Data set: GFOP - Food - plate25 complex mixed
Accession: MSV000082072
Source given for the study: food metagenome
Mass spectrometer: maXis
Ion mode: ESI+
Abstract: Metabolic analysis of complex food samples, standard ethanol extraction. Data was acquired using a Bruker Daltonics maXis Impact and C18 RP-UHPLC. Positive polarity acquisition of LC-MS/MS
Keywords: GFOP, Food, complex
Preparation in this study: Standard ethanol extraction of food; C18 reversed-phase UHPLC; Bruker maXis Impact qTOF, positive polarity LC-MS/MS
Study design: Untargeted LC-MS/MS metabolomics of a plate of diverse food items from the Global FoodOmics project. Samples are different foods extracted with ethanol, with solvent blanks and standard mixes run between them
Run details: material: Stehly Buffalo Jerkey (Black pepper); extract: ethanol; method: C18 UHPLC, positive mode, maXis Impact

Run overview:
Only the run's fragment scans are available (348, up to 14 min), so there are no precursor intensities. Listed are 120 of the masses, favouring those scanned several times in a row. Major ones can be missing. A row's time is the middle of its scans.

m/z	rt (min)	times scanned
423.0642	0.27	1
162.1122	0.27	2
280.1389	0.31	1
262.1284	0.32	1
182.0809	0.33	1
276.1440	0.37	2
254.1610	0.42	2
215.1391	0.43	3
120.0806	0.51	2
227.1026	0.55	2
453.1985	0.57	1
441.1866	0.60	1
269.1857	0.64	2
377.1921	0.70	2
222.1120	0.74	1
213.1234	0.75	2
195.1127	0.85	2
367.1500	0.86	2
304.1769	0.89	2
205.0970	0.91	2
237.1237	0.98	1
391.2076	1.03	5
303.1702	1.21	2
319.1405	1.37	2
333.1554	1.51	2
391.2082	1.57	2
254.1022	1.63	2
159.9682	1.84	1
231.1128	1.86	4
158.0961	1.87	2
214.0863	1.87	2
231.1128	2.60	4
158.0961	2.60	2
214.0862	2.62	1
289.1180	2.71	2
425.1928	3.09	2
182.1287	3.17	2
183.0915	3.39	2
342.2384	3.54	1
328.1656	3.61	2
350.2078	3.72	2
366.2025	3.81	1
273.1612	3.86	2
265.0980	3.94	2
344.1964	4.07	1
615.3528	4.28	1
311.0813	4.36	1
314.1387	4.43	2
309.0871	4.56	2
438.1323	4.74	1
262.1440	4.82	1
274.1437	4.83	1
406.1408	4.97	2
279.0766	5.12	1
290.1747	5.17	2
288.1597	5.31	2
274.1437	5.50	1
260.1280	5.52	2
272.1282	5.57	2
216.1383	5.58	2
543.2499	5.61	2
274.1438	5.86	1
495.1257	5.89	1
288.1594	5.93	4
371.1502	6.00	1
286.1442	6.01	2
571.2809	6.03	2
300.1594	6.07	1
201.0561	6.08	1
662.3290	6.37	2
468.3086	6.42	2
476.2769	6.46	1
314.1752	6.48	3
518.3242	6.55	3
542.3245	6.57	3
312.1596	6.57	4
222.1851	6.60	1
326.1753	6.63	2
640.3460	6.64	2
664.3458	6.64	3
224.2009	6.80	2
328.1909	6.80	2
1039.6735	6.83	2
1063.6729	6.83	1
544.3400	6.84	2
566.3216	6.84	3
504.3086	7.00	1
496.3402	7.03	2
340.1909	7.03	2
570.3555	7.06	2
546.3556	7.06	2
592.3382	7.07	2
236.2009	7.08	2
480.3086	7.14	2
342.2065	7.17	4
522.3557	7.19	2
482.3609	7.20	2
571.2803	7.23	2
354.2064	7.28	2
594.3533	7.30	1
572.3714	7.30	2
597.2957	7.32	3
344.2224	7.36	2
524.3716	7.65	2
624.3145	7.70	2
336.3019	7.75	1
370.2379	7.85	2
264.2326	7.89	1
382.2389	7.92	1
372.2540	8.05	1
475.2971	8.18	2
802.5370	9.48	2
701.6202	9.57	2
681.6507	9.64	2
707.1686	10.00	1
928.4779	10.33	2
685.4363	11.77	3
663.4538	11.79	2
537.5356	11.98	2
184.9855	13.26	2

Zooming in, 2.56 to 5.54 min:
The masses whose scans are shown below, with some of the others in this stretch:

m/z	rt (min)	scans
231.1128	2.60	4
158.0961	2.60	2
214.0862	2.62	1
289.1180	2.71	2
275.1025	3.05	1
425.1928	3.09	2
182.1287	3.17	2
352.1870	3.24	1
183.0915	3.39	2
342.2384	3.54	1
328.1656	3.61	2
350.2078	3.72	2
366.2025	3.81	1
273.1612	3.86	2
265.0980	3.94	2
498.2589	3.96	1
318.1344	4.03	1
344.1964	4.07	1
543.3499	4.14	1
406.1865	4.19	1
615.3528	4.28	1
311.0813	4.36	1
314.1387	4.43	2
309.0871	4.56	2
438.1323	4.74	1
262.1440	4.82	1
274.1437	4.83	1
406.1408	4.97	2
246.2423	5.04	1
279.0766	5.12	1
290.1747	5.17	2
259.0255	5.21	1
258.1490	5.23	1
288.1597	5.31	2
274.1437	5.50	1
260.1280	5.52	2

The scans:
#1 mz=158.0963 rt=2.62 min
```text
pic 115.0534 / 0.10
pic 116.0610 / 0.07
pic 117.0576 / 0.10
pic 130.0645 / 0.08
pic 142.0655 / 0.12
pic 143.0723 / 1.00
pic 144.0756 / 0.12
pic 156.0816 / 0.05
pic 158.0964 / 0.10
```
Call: The ion is C11H12N+. Possibly formed in the source. (p = 1.00).
Peaks: 158.0964 = C11H12N+ (precursor) | 143.0723 = C10H9N+• | 142.0655 = C10H8N+ | 130.0645 = C9H8N+ | 117.0576 = C8H7N+• | 115.0534 = C9H7+

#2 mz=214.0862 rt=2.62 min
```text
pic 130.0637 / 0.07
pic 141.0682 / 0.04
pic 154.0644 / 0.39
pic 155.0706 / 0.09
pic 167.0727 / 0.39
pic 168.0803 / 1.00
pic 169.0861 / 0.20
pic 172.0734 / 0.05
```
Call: C13H12NO2+; most likely C13H11NO2 as [M+H]+. No structure assigned. (p = 0.95).
Peaks: 168.0803 = C12H10N+ | 167.0727 = C12H9N+• | 154.0644 = C11H8N+

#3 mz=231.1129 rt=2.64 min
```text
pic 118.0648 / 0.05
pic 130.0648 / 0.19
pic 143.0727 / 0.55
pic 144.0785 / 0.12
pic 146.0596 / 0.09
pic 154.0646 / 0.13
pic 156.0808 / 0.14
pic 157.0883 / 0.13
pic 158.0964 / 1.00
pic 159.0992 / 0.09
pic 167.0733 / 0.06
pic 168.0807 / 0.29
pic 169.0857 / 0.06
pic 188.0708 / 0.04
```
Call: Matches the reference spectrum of Tetrahydroharman-3-carboxylic acid. Formula C13H14N2O2, ion [M+H]+, structure CC1NC(C(=O)O)Cc2c1[nH]c1ccccc21.
Peaks: 188.0708 = C11H10NO2+ | 168.0807 = C12H10N+ | 158.0964 = C11H12N+ | 157.0883 = C11H11N+• | 156.0808 = C11H10N+ | 154.0646 = C11H8N+ | 146.0596 = C9H8NO+ | 143.0727 = C10H9N+• | 130.0648 = C9H8N+ indolylmethyl (quinolinium) | 118.0648 = C8H8N+

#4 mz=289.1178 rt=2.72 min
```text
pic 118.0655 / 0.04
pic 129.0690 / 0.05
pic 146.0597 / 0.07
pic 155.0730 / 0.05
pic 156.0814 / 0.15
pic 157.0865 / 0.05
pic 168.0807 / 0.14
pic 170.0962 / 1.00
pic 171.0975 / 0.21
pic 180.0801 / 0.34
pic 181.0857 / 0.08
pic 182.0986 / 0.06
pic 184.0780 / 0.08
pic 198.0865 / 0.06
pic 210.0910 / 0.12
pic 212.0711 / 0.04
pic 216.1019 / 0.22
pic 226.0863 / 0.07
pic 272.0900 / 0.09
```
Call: C15H17N2O4+; most likely C15H16N2O4 as [M+H]+. No structure assigned. (p = 0.98).
Peaks: 226.0863 = C14H12NO2+ | 216.1019 = C13H14NO2+ | 212.0711 = C13H10NO2+ | 210.0910 = C14H12NO+ | 180.0801 = C13H10N+ | 170.0962 = C12H12N+ | 168.0807 = C12H10N+ | 156.0814 = C11H10N+ | 146.0597 = C9H8NO+ | 129.0690 = C10H9+ | 118.0655 = C8H8N+
Ranked candidates for C15H16N2O4 [M+H]+: O=C(O)CCC1NC(C(=O)O)Cc2c1[nH]c1ccccc21 (49%) | O=C(O)CCC1(C(=O)O)NCCc2c1[nH]c1ccccc21 (9%) | other (42%)

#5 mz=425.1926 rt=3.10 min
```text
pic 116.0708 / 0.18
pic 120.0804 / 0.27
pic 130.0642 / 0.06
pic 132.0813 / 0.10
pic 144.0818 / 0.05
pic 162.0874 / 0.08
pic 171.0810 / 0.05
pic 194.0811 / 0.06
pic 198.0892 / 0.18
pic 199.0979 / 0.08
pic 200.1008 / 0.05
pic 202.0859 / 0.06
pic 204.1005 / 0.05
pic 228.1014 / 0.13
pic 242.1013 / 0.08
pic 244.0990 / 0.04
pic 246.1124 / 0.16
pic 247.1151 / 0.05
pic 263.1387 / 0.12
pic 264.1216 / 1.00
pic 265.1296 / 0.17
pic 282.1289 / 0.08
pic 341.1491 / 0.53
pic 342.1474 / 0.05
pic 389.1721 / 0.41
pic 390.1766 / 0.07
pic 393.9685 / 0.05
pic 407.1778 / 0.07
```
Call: C20H29N2O8+; most likely C20H28N2O8 as [M+H]+. No structure assigned. (p = 0.99). Likely class: Carboxylic acids and derivatives.
Peaks: 341.1491 = C19H21N2O4+ | 265.1296 = C14H19NO4+• | 264.1216 = C14H18NO4+ | 263.1387 = C14H19N2O3+ | 246.1124 = C14H16NO3+ | 242.1013 = C11H16NO5+ | 228.1014 = C14H14NO2+ | 204.1005 = C12H14NO2+ | 202.0859 = C12H12NO2+ | 198.0892 = C10H14O4+• | 194.0811 = C10H12NO3+ | 171.0810 = C12H11O+ | 132.0813 = C9H10N+ | 130.0642 = C9H8N+ | 120.0804 = C8H10N+ | 116.0708 = C5H10NO2+
Ranked candidates for C20H28N2O8 [M+H]+: O=C(CNC(Cc1ccccc1)C(=O)N1CCCC1C(=O)O)C(O)C(O)C(O)CO (in silico) (19%) | O=C(O)C1CCCN1C(=O)C(Cc1ccccc1)NCC1(O)OC(CO)C(O)C1O (in silico) (4%) | other (77%)

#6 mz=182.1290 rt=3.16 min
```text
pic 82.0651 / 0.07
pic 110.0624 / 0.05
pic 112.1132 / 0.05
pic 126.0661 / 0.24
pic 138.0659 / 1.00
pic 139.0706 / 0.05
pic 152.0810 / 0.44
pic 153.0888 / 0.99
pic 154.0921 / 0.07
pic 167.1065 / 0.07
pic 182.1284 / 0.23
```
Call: C9H16N3O+; most likely C9H15N3O as [M+H]+. No structure assigned. (p = 0.99).
Peaks: 182.1284 = C9H16N3O+ (precursor) | 153.0888 = C7H11N3O+• | 152.0810 = C7H10N3O+ | 138.0659 = C6H8N3O+ | 126.0661 = C5H8N3O+ | 82.0651 = C5H8N+

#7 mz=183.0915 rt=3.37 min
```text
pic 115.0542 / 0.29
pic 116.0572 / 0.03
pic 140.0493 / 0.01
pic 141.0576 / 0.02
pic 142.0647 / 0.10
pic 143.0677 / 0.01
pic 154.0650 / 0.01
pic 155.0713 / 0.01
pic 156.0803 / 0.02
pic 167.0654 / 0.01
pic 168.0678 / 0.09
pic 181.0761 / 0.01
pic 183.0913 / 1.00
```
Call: The ion is C12H11N2+. (p = 1.00). Likely class: Harmala alkaloids.
Peaks: 183.0913 = C12H11N2+ (precursor) | 168.0678 = C11H8N2+• | 156.0803 = C11H10N+ | 154.0650 = C11H8N+ | 142.0647 = C10H8N+ | 140.0493 = C10H6N+ | 115.0542 = C9H7+

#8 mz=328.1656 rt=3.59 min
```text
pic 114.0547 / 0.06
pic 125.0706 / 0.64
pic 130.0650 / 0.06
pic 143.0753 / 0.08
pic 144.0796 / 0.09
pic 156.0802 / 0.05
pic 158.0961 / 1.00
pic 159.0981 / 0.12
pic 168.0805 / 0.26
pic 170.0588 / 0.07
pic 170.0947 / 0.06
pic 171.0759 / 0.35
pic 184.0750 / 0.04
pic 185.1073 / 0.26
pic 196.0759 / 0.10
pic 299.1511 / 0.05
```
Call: C18H22N3O3+; most likely C18H21N3O3 as [M+H]+. No structure assigned. (p = 1.00). Likely class: Harmala alkaloids.
Peaks: 196.0759 = C13H10NO+ | 185.1073 = C12H13N2+ | 184.0750 = C12H10NO+ | 171.0759 = C7H11N2O3+ | 170.0588 = C11H8NO+ | 168.0805 = C12H10N+ | 158.0961 = C11H12N+ | 156.0802 = C11H10N+ | 144.0796 = C10H10N+ | 130.0650 = C9H8N+ | 125.0706 = C6H9N2O+ | 114.0547 = C5H8NO2+
Ranked candidates for C18H21N3O3 [M+H]+: CC1NC(C(=O)N2CCCC2C(=O)O)Cc2c1[nH]c1ccccc21 (in silico) (17%) | other (83%)

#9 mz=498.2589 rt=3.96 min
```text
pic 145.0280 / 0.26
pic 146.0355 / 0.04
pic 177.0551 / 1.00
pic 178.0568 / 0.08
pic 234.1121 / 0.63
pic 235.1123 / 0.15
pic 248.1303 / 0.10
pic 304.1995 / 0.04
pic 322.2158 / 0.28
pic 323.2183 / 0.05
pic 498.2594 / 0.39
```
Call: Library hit: Di-feruloyl-spermidine; C27H35N3O6; [M+H]+; COc1cc(C=CC(=O)NCCCCNCCCNC(=O)C=Cc2ccc(O)c(OC)c2)ccc1O. Class: Benzenoids / Phenols.
Peaks: 498.2594 = C27H36N3O6+ (precursor) | 322.2158 = C22H28NO+ | 234.1121 = C13H16NO3+ (piece *CCCNC(=O)C=Cc1ccc(O)c(OC)c1) | 177.0551 = C10H9O3+ feruloyl acylium | 145.0280 = C9H5O2+

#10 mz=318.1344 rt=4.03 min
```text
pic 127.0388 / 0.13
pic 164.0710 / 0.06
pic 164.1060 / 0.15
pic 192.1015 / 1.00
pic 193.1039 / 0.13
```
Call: C17H20NO5+; most likely C17H19NO5 as [M+H]+. No structure assigned. (p = 0.97).
Peaks: 192.1015 = C11H14NO2+ | 164.1060 = C10H14NO+ | 164.0710 = C9H10NO2+ | 127.0388 = C6H7O3+

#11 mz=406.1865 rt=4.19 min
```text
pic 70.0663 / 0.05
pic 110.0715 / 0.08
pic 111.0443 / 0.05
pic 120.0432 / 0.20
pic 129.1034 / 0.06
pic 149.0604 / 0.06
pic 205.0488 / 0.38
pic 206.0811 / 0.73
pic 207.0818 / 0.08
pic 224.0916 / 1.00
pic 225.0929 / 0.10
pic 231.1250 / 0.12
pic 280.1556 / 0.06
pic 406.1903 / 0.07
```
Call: The ion is C21H28NO7+. (p = 0.91).
Peaks: 231.1250 = C14H17NO2+• | 224.0916 = C11H14NO4+ | 206.0811 = C11H12NO3+ | 205.0488 = C11H9O4+ | 149.0604 = C9H9O2+ | 120.0432 = C7H6NO+ | 111.0443 = C6H7O2+

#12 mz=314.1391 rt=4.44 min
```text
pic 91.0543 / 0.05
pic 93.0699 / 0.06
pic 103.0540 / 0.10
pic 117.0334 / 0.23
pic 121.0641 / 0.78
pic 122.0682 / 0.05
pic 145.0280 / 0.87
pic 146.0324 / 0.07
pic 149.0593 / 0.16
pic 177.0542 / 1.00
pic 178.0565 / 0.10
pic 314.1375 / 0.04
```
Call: Neutral formula C18H19NO4 ([M+H]+); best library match feruloyltyramine, SMILES COc1cc(C=CC(=O)NCCc2ccc(O)cc2)ccc1O.
Peaks: 314.1375 = C18H20NO4+ (precursor) | 177.0542 = C10H9O3+ feruloyl acylium | 149.0593 = C9H9O2+ (piece *C=Cc1ccc(O)c(OC)c1) | 145.0280 = C9H5O2+ | 121.0641 = C8H9O+ (piece *CCc1ccc(O)cc1) | 117.0334 = C8H5O+ | 103.0540 = C8H7+ | 93.0699 = C7H9+ | 91.0543 = C7H7+ benzyl/tropylium

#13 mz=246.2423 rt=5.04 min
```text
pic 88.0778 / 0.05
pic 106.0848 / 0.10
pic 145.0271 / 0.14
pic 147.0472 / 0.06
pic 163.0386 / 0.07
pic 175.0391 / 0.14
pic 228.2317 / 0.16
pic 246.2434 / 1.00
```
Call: The ion is C14H32NO2+.

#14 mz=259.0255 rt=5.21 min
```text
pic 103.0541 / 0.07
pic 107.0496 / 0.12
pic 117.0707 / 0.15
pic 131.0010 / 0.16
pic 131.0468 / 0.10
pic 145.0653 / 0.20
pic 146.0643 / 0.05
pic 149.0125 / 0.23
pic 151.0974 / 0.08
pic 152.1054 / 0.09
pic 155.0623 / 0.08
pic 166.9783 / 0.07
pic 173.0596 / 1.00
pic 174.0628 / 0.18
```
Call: Low-mass fragments fit 107.0496 C7H7O+, 103.0541 C8H7+. No confident formula. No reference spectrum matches.

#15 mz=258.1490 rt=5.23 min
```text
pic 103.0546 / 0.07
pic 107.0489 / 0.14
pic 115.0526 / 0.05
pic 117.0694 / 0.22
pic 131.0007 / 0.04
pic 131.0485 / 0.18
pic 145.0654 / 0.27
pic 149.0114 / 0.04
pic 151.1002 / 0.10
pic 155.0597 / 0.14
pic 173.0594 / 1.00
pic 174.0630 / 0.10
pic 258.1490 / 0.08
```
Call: Ion formula probably C16H20NO2+. This scan alone may not settle the call. (p = 0.86).
Peaks: 258.1490 = C16H20NO2+ (precursor) | 173.0594 = C11H9O2+ | 145.0654 = C10H9O+ | 131.0485 = C9H7O+ | 117.0694 = C9H9+ | 107.0489 = C7H7O+ | 103.0546 = C8H7+

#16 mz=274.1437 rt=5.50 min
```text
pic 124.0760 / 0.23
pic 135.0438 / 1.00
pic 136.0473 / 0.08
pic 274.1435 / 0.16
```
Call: [M+H]+ of C16H19NO3, probably Piperamide-C5:1, O=C(C=CCCc1ccc2c(c1)OCO2)N1CCCC1. (p = 0.71).
Peaks: 274.1435 = C16H20NO3+ (precursor) | 135.0438 = C8H7O2+ methylenedioxybenzyl or methoxybenzoyl | 124.0760 = C7H10NO+ (piece *C=CC(=O)N1CCCC1)
Ranked candidates for C16H19NO3 [M+H]+: Piperamide-C5:1, O=C(C=CCCc1ccc2c(c1)OCO2)N1CCCC1 (71%) | other (29%)

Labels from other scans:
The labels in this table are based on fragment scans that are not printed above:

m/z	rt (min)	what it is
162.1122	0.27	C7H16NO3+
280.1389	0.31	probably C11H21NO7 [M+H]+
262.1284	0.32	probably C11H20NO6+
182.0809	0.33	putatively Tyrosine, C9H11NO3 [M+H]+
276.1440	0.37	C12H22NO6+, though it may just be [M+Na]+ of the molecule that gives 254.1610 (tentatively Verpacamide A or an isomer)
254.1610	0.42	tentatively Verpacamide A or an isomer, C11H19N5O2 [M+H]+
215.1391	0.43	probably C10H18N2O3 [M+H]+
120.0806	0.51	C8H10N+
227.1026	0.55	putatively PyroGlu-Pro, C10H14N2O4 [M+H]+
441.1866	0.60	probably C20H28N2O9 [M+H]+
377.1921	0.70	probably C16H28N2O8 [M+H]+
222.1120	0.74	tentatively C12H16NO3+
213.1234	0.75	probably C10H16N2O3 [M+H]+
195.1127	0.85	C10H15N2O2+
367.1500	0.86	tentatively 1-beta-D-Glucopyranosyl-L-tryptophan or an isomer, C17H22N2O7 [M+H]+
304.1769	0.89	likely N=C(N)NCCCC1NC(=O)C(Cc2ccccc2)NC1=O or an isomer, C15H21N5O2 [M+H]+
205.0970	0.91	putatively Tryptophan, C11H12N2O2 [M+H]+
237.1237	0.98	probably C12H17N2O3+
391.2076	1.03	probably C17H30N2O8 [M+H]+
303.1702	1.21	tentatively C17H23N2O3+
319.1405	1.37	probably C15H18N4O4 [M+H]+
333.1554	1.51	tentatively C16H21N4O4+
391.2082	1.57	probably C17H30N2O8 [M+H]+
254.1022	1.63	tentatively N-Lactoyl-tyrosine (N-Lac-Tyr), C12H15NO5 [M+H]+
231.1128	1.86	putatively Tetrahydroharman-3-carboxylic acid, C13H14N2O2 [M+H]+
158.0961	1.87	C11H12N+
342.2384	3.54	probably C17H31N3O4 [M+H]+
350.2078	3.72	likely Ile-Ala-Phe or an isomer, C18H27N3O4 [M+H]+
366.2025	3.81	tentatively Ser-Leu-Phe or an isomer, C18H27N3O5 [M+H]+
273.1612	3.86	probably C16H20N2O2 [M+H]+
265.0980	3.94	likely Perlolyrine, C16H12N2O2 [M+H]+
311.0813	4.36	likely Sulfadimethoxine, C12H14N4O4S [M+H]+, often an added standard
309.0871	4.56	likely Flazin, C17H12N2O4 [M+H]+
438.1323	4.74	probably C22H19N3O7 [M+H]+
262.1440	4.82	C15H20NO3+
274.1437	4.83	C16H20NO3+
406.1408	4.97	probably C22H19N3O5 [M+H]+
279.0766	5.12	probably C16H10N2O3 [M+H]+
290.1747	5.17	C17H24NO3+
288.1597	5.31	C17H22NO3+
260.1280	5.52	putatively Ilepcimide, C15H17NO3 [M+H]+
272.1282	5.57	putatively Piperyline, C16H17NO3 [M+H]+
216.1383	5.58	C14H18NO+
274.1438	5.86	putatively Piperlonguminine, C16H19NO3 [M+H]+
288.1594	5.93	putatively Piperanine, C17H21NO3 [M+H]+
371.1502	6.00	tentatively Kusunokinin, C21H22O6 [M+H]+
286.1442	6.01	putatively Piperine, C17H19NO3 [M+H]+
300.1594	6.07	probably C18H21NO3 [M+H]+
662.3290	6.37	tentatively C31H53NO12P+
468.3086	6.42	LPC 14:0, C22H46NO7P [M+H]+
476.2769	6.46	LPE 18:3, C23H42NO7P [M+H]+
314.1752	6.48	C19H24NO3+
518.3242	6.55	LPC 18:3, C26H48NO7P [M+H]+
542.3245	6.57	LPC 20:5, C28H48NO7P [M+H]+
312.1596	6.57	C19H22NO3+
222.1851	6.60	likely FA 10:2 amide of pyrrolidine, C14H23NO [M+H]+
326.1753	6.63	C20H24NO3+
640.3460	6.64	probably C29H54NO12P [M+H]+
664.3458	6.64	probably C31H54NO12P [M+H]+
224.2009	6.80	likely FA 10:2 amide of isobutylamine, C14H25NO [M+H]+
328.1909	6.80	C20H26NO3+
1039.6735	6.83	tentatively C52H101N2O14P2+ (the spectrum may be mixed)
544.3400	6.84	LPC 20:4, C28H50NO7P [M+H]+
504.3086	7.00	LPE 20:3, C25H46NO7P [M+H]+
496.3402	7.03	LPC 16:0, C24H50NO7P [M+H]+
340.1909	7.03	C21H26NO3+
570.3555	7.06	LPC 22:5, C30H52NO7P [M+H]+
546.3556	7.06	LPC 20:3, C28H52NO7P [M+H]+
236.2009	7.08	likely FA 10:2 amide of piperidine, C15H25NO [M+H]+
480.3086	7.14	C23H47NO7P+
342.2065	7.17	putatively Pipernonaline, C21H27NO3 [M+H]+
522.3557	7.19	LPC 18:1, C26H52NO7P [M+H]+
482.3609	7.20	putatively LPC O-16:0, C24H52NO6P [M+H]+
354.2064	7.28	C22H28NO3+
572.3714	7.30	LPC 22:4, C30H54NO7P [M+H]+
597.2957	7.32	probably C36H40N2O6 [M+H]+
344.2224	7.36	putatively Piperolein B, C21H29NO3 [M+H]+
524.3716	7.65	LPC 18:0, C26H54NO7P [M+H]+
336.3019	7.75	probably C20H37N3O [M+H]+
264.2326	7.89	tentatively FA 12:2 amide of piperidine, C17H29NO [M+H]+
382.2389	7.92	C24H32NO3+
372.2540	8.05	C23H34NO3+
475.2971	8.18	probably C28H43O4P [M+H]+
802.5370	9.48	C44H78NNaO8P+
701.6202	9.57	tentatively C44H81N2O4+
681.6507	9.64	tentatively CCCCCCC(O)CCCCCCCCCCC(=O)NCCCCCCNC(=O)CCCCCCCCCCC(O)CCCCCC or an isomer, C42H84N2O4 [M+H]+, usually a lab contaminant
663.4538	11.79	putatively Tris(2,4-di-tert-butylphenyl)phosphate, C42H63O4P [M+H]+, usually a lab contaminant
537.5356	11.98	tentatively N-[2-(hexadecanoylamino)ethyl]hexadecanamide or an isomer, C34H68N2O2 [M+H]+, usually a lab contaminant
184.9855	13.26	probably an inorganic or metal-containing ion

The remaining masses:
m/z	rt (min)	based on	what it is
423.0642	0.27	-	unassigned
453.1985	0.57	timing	probably [2M+H]+ of the molecule that gives 227.1026 (putatively PyroGlu-Pro)
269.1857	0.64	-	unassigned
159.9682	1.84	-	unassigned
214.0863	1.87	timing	probably [M+H-NH3]+ of the molecule that gives 231.1128 (putatively Tetrahydroharman-3-carboxylic acid)
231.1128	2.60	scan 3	putatively Tetrahydroharman-3-carboxylic acid, C13H14N2O2 [M+H]+
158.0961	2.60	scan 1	C11H12N+
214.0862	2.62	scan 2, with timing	probably [M+H-NH3]+ of the molecule that gives 231.1128 (putatively Tetrahydroharman-3-carboxylic acid)
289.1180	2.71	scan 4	probably C15H16N2O4 [M+H]+
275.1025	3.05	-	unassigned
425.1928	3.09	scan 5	probably C20H28N2O8 [M+H]+
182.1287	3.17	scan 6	probably C9H15N3O [M+H]+
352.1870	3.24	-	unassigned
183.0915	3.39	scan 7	C12H11N2+
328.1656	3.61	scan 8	probably C18H21N3O3 [M+H]+
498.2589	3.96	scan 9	putatively Di-feruloyl-spermidine, C27H35N3O6 [M+H]+
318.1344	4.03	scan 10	probably C17H19NO5 [M+H]+
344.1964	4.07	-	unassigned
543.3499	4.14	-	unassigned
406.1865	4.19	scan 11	C21H28NO7+
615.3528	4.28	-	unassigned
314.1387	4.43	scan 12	putatively feruloyltyramine, C18H19NO4 [M+H]+
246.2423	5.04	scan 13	probably C14H32NO2+
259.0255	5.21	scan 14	unassigned
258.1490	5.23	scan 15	tentatively C16H20NO2+
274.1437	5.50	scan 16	likely Piperamide-C5:1, C16H19NO3 [M+H]+
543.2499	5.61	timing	probably [2M+H]+ of the molecule that gives 272.1282 (putatively Piperyline)
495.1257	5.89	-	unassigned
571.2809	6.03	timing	probably [2M+H]+ of the molecule that gives 286.1442 (putatively Piperine)
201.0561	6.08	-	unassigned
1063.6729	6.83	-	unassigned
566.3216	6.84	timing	probably [M+Na]+ of the molecule that gives 544.3400 (LPC 20:4)
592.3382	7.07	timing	probably [M+Na]+ of the molecule that gives 570.3555 (LPC 22:5)
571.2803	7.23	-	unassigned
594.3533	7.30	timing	probably [M+Na]+ of the molecule that gives 572.3714 (LPC 22:4)
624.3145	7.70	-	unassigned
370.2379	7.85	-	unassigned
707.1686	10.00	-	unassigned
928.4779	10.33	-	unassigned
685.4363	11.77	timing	probably [M+Na]+ of the molecule that gives 663.4538 (putatively Tris(2,4-di-tert-butylphenyl)phosphate), usually a lab contaminant

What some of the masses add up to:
- At 0.55 min, 2 masses probably come from one molecule, putatively PyroGlu-Pro (C10H14N2O4): 227.1026 [M+H]+ and 453.1985 [2M+H]+.
- At 1.86 min, 2 masses probably come from one molecule, putatively Tetrahydroharman-3-carboxylic acid (C13H14N2O2): 231.1128 [M+H]+ and 214.0863 [M+H-NH3]+.
- At 2.60 min, 2 masses probably come from one molecule, putatively Tetrahydroharman-3-carboxylic acid (C13H14N2O2): 231.1128 [M+H]+ and 214.0862 [M+H-NH3]+.
- At 5.57 min, 2 masses probably come from one molecule, putatively Piperyline (C16H17NO3): 272.1282 [M+H]+ and 543.2499 [2M+H]+.
- At 6.01 min, 2 masses probably come from one molecule, putatively Piperine (C17H19NO3): 286.1442 [M+H]+ and 571.2809 [2M+H]+.
- At 6.84 min, 2 masses probably come from one molecule, LPC 20:4 (C28H50NO7P): 544.3400 [M+H]+ and 566.3216 [M+Na]+.
- At 7.06 min, 2 masses probably come from one molecule, LPC 22:5 (C30H52NO7P): 570.3555 [M+H]+ and 592.3382 [M+Na]+.
- At 7.30 min, 2 masses probably come from one molecule, LPC 22:4 (C30H54NO7P): 572.3714 [M+H]+ and 594.3533 [M+Na]+.
- At 11.79 min, 2 masses probably come from one molecule, putatively Tris(2,4-di-tert-butylphenyl)phosphate (C42H63O4P), usually a lab contaminant: 663.4538 [M+H]+ and 685.4363 [M+Na]+.